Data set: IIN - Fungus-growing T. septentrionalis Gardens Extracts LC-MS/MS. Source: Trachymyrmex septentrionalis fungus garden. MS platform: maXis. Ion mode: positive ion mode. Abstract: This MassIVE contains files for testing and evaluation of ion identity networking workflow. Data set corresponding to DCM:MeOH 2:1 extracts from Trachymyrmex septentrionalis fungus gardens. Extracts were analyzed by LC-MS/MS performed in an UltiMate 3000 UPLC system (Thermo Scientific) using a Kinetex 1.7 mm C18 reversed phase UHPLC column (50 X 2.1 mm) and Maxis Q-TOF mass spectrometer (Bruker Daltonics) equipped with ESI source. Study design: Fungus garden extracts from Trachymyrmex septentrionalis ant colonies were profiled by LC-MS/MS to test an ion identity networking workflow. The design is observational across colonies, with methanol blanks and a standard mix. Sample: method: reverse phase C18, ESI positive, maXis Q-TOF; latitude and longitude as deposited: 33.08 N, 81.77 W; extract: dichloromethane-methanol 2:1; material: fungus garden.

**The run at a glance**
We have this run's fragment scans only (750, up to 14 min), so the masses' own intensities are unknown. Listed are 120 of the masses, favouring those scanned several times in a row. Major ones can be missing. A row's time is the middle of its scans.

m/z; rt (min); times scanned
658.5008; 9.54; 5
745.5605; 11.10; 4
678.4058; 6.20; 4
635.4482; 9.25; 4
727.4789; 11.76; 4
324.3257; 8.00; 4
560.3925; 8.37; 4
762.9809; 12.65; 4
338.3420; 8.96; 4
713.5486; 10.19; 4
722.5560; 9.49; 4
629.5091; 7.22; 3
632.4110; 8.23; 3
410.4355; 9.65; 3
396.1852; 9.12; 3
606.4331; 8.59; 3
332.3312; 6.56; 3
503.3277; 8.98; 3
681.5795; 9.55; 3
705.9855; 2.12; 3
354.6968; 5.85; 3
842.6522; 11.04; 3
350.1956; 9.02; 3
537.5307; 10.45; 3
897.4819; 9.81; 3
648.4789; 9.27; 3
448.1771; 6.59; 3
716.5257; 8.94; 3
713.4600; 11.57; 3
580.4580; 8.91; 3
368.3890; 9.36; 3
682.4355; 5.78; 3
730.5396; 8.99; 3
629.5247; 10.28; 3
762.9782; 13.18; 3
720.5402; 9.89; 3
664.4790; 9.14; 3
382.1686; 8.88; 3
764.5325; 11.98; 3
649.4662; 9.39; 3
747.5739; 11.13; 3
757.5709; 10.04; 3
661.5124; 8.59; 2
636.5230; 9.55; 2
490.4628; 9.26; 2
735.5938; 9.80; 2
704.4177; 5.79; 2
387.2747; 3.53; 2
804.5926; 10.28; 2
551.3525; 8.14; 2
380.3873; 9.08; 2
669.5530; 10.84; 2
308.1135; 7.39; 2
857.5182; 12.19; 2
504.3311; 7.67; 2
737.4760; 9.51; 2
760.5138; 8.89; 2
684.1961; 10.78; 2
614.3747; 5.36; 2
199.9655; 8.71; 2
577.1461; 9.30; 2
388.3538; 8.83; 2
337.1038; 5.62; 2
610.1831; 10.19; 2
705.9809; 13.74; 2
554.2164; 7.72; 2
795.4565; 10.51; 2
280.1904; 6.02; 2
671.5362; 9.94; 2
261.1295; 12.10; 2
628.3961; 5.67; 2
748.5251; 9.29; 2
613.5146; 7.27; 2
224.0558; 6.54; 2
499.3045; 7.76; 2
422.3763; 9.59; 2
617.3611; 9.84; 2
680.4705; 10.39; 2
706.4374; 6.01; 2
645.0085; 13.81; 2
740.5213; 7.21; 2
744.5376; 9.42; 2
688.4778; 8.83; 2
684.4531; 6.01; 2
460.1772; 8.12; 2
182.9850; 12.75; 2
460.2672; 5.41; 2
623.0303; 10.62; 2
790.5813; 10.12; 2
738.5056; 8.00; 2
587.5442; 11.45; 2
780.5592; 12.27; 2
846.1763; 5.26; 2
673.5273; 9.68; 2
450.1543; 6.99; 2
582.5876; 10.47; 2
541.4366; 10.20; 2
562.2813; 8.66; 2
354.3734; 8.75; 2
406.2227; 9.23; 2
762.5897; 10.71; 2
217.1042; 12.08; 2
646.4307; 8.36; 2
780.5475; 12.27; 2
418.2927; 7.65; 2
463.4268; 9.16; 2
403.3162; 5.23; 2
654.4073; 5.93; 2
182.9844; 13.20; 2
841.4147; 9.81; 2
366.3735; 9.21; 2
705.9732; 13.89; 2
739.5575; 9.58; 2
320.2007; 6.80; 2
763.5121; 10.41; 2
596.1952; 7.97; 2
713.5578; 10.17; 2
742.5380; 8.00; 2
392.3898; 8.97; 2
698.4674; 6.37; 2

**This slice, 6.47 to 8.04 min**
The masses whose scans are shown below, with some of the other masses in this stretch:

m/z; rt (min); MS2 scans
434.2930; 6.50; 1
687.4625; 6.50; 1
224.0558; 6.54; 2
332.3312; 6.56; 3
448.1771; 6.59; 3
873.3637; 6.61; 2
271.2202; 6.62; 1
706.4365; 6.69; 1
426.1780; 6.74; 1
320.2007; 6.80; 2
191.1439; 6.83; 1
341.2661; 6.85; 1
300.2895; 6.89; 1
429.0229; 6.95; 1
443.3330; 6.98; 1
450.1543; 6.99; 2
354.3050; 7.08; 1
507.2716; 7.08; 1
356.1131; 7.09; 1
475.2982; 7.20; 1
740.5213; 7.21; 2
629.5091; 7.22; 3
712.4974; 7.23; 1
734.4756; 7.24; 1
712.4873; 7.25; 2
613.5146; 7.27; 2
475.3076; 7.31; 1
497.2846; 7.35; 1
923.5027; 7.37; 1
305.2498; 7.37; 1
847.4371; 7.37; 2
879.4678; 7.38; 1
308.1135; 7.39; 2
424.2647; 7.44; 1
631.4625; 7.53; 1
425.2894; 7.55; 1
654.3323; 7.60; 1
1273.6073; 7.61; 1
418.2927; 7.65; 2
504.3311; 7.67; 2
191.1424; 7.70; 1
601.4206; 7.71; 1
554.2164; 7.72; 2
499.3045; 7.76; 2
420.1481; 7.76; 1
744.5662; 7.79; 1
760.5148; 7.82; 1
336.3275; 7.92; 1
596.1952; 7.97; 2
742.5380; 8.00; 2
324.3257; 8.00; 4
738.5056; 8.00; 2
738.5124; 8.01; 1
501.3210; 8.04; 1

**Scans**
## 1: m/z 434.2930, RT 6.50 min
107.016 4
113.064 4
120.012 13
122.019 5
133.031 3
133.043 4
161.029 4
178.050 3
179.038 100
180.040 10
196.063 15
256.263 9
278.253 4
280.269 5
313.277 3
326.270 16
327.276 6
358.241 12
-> Ion C22H44NO5S+, likely [M+H]+ of C22H43NO5S; structure open. (p = 0.79). Likely class: Carboxylic acids and derivatives.
Structure candidates for C22H43NO5S [M+H]+, most likely first: CCCCCCCCCCCCCCCC(=O)NC(CSCC(O)CO)C(=O)O: 0.24; CCCCCCCCCCCCCCCC(=O)NC(CSC(C)C(O)O)C(=O)O: 0.07; 4-ethylsulfonyl-2-(hexadecanoylamino)butanoic acid, CCCCCCCCCCCCCCCC(=O)NC(CCS(=O)(=O)CC)C(=O)O: 0.04; not listed: 0.65
Peak formulas, by exact mass: 358.241 C19H36NO3S+ (loss of C3H8O2); 326.270 C19H36NO3+; 256.263 C16H34NO+; 196.063 C6H14NO4S+; 179.038 C6H11O4S+; 120.012 C3H6NO2S+; 107.016 C3H7O2S+

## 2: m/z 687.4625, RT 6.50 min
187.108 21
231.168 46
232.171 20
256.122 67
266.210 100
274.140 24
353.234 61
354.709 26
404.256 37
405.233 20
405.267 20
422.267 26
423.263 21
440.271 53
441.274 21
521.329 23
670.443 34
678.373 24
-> Best ion formula, uncertain: C33H63N6O9+. This ion alone may not settle the call. (p = 0.52).
Peak formulas, by exact mass: 670.443 C33H60N5O9+ (loss of NH3); 521.329 C22H45N6O8+; 440.271 C17H38N5O8+; 423.263 C21H35N4O5+; 422.267 C22H36N3O5+; 405.267 C18H37N4O6+; 274.140 C11H20N3O5+; 187.108 C8H15N2O3+

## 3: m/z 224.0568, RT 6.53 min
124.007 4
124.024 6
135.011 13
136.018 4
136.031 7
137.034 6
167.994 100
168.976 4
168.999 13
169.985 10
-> Neutral losses: C4H8 to 167.994. Ranked ion formulas (unconfirmed): C10H10NO5+, score 0.30.

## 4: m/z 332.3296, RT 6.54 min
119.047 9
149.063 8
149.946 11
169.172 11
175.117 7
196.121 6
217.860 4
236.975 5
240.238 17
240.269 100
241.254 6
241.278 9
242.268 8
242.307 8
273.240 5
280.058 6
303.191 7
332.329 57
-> Benzyl-dimethyl-tetradecylammonium, CCCCCCCCCCCCCC[N+](C)(C)Cc1ccccc1 or a close isomer (C23H42N, [M]+). (p = 0.93). Likely class: Benzene and substituted derivatives.
Structure candidates for C23H42N [M]+, most likely first: Benzyl-dimethyl-tetradecylammonium, CCCCCCCCCCCCCC[N+](C)(C)Cc1ccccc1: 0.43; not listed: 0.57
Peak formulas, by exact mass: 332.329 C23H42N+ precursor; 240.269 C16H34N+ (loss of C7H8)

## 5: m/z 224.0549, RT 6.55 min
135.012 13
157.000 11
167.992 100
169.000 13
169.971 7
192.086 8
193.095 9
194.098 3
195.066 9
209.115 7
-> Neutral losses: C4H8 to 167.992. Ranked ion formulas (unconfirmed): C10H10NO5+, score 0.81. The first would be C10H9NO5 as [M+H]+.

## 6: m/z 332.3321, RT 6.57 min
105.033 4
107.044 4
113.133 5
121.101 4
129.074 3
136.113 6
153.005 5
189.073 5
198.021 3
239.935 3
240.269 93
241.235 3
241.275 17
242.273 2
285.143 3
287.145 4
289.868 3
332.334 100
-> By mass alone: 136.113 C9H14N+, 113.133 C8H17+. Ranked ion formulas (unconfirmed): C23H42N+, score 0.43.

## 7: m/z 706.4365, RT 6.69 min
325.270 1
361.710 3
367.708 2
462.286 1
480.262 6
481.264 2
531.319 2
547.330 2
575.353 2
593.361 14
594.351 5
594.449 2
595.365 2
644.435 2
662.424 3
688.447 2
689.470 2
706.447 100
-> Best ion formula, uncertain: C34H61N5NaO9+. This ion alone may not settle the call. (p = 0.68).
Peak formulas, by exact mass: 644.435 C33H59N5NaO6+ (loss of CH2O3); 593.361 C31H54NaO9+; 325.270 C18H38NaO3+

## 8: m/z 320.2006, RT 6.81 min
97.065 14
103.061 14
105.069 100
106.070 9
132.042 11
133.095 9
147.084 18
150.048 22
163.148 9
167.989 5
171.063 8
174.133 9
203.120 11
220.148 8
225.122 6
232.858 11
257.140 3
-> Best ion formula, uncertain: C22H26NO+. This scan alone may not settle the call. (p = 0.81).
Peak formulas, by exact mass: 163.148 C12H19+; 105.069 C8H9+; 97.065 C6H9O+

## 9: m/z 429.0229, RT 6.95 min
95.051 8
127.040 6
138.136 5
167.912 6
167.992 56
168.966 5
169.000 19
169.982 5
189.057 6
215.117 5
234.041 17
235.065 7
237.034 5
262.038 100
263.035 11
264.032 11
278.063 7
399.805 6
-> Ranked ion formulas (unconfirmed): C10H15N4O11P2+, score 0.10.

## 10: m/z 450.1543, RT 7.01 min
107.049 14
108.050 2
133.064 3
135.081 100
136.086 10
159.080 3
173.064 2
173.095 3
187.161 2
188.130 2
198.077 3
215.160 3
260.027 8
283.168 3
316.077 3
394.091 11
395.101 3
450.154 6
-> Best ion formula, uncertain: C26H28NO2S2+. (p = 0.65).
Peak formulas, by exact mass: 450.154 C26H28NO2S2+ precursor; 394.091 C22H20NO2S2+ (loss of C4H8); 135.081 C9H11O+; 107.049 C7H7O+

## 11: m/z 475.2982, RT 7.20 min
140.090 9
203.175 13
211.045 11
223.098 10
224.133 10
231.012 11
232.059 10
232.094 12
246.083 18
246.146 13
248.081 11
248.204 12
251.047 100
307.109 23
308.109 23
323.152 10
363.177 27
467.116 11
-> Best ion formula, uncertain: C28H44O4P+. This scan alone may not settle the call. Much of the strong signal is not assigned to this ion.

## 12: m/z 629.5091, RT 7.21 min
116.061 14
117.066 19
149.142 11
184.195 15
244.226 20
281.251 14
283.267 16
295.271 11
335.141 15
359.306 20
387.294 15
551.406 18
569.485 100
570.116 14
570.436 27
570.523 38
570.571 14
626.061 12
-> Neutral losses: C3H9N to 570.436, C2H4O2 to 569.485.

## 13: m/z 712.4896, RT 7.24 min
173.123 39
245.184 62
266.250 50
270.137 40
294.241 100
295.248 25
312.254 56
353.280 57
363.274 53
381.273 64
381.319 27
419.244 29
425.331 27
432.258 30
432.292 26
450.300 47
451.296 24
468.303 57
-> Best ion formula, uncertain: C39H71NO8P+. This scan alone may not settle the call. (p = 0.56).
Peak formulas, by exact mass: 451.296 C26H44O4P+; 450.300 C22H45NO6P+; 353.280 C18H42O4P+; 312.254 C18H34NO3+; 294.241 C18H32NO2+; 266.250 C17H32NO+

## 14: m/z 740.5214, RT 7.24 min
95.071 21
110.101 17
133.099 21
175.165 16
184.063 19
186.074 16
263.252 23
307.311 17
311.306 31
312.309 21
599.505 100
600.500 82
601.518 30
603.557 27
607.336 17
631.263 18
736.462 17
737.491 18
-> Lipid: PE 36:4 (C41H74NO8P, [M+H]+).
Peak formulas, by exact mass: 601.518 C39H69O4+; 600.500 C38H66NO4+; 599.505 C39H67O4+

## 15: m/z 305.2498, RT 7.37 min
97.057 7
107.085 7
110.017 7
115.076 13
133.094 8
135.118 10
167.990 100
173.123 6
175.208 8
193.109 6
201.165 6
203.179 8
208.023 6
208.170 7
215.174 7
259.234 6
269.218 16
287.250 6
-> Composition C20H33O2+; not identified further. This scan alone may not settle the call. Much of the strong signal is not assigned to this ion.

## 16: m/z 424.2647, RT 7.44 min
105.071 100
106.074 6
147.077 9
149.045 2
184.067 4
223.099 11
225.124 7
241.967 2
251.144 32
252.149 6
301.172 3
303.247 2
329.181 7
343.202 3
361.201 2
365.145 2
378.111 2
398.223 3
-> Composition C30H34NO+; not identified further. This scan alone may not settle the call. (p = 0.94).
Structure candidates for C30H30O [M+NH4]+, most likely first: 2,4,5-tris(1-phenylethyl)phenol, CC(c1ccccc1)c1cc(C(C)c2ccccc2)c(C(C)c2ccccc2)cc1O: 0.18; 2,3,6-tris(1-phenylethyl)phenol, CC(c1ccccc1)c1ccc(C(C)c2ccccc2)c(C(C)c2ccccc2)c1O: 0.11; 2,4,6-tris(1-phenylethyl)phenol, CC(c1ccccc1)c1cc(C(C)c2ccccc2)c(O)c(C(C)c2ccccc2)c1: 0.07; 2,3,5-tris(1-phenylethyl)phenol, CC(c1ccccc1)c1cc(O)c(C(C)c2ccccc2)c(C(C)c2ccccc2)c1: 0.04; 3,4,5-tris(1-phenylethyl)phenol, CC(c1ccccc1)c1cc(O)cc(C(C)c2ccccc2)c1C(C)c1ccccc1: 0.03; not listed: 0.57
Peak formulas, by exact mass: 251.144 C18H19O+; 105.071 C8H9+

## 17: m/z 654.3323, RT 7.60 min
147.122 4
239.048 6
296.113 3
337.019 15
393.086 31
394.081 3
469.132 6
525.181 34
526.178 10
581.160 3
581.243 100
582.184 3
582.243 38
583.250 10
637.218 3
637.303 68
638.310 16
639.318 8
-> Best ion formula, uncertain: C33H54NO8P2+. This spectrum alone may not be enough to confirm it. (p = 0.61).
Structure candidates for C33H50O8P2 [M+NH4]+, most likely first: CC(C)(C)c1ccc(OP2(=O)OCC3(CO2)COP(=O)(Oc2ccc(C(C)(C)C)cc2C(C)(C)C)OC3)c(C(C)(C)C)c1: 0.30; not listed: 0.70
Peak formulas, by exact mass: 637.303 C33H51O8P2+ (loss of NH3); 581.243 C29H43O8P2+ (loss of C4H11N); 526.178 C24H34NO8P2+; 525.181 C25H35O8P2+; 393.086 C15H23O8P2+

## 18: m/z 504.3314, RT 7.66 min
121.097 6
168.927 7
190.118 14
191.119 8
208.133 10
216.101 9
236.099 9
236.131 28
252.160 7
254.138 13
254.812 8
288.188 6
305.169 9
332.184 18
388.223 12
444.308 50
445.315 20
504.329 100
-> Best ion formula, uncertain: C29H46NO6+. (p = 0.59).
Peak formulas, by exact mass: 504.329 C29H46NO6+ precursor; 444.308 C27H42NO4+ (loss of C2H4O2); 332.184 C19H26NO4+; 254.138 C13H20NO4+; 252.160 C14H22NO3+; 216.101 C13H14NO2+; 208.133 C12H18NO2+

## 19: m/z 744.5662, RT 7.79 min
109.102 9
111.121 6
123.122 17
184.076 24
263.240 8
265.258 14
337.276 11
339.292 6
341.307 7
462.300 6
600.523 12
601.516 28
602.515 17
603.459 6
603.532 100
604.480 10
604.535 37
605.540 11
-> Best ion formula, uncertain: C41H78NO10+. This scan alone may not settle the call. (p = 0.63).
Peak formulas, by exact mass: 604.480 C33H66NO8+; 603.532 C39H71O4+; 602.515 C38H68NO4+; 601.516 C39H69O4+; 600.523 C35H70NO6+; 341.307 C21H41O3+; 184.076 C12H10NO+; 109.102 C8H13+

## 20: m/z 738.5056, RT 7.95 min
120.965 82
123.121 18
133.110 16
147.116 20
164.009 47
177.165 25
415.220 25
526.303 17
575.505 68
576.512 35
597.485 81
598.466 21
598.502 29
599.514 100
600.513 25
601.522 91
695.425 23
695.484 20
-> phosphatidylethanolamine; PE 36:5; C41H72NO8P; [M+H]+.
Peak formulas, by exact mass: 601.522 C39H69O4+; 575.505 C37H67O4+; 177.165 C13H21+; 164.009 C4H7NO4P+; 147.116 C11H15+

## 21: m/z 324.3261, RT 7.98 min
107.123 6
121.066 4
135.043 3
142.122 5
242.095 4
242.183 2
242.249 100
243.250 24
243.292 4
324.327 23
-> Best ion formula, uncertain: C21H42NO+. (p = 0.89).
Structure candidates for C21H41NO [M+H]+, most likely first: N-cyclohexyl-2-propan-2-yldodecanamide, CCCCCCCCCCC(C(=O)NC1CCCCC1)C(C)C: 0.11; not listed: 0.89
Peak formulas, by exact mass: 324.327 C21H42NO+ precursor; 242.249 C15H32NO+ (loss of C6H10); 142.122 C8H16NO+

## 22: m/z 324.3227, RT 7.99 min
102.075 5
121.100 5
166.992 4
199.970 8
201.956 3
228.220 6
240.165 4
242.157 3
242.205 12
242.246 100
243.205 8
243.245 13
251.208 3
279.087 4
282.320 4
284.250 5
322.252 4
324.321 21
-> Composition C21H42NO+; not identified further. This scan alone may not settle the call. (p = 0.95).
Structure candidates for C21H41NO [M+H]+, most likely first: N-cyclohexyl-2-propan-2-yldodecanamide, CCCCCCCCCCC(C(=O)NC1CCCCC1)C(C)C: 0.06; not listed: 0.94
Peak formulas, by exact mass: 242.246 C15H32NO+ (loss of C6H10); 121.100 C9H13+

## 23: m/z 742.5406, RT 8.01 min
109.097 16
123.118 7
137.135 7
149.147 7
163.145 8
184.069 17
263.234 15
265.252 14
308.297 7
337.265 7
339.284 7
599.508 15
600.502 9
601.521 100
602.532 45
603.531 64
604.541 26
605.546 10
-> Composition C41H77NO8P+; not identified further. (p = 0.99).
Peak formulas, by exact mass: 603.531 C39H71O4+; 601.521 C39H69O4+; 599.508 C39H67O4+; 308.297 C20H38NO+; 265.252 C18H33O+; 263.234 C18H31O+; 123.118 C9H15+

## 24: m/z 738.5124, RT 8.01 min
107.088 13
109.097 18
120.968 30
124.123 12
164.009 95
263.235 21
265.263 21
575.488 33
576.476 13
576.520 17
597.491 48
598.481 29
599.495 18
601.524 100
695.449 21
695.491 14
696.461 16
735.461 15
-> Best ion formula, uncertain: C41H73NO8P+. This scan alone may not settle the call. (p = 0.71).
Peak formulas, by exact mass: 696.461 C38H67NO8P+ (loss of C3H6); 597.491 C39H65O4+; 263.235 C18H31O+; 164.009 C4H7NO4P+; 120.968 C2H2O4P+

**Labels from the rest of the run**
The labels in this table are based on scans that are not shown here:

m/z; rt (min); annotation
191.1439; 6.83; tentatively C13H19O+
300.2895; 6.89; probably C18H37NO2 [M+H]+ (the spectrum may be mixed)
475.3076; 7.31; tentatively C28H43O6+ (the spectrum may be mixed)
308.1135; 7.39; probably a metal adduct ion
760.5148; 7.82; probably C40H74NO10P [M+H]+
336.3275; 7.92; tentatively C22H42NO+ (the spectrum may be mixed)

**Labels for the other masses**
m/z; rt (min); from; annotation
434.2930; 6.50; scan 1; probably C22H43NO5S [M+H]+
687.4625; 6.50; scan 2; tentatively C33H63N6O9+
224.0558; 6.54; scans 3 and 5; no label
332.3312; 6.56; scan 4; Benzyl-dimethyl-tetradecylammonium or an isomer, C23H42N [M]+, usually a lab contaminant
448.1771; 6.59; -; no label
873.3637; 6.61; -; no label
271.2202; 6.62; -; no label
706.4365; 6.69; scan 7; tentatively C34H61N5NaO9+
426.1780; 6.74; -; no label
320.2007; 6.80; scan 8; tentatively C22H26NO+
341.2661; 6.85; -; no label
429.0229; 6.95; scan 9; no label
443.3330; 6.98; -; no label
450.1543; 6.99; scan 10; tentatively C26H28NO2S2+
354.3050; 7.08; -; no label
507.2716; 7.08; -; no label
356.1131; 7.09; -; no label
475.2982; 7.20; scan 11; tentatively C28H44O4P+ (the spectrum may be mixed)
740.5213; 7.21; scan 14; PE 36:4, C41H74NO8P [M+H]+
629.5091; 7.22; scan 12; no label
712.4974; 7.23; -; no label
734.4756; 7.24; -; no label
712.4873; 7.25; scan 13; tentatively C39H71NO8P+
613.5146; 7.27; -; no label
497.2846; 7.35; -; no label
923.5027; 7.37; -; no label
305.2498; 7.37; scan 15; probably C20H33O2+ (the spectrum may be mixed)
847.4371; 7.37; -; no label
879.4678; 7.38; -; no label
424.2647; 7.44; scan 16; probably C30H34NO+
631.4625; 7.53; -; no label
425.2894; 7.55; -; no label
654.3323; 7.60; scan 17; tentatively C33H54NO8P2+
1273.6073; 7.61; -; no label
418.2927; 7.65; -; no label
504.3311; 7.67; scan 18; tentatively C29H46NO6+
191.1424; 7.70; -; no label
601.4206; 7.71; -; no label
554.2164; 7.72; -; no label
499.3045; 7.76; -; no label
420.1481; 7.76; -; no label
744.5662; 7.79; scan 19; tentatively C41H78NO10+
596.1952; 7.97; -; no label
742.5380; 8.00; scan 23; C41H77NO8P+
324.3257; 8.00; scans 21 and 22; tentatively C21H42NO+
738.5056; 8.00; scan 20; PE 36:5, C41H72NO8P [M+H]+
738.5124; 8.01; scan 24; tentatively C41H73NO8P+
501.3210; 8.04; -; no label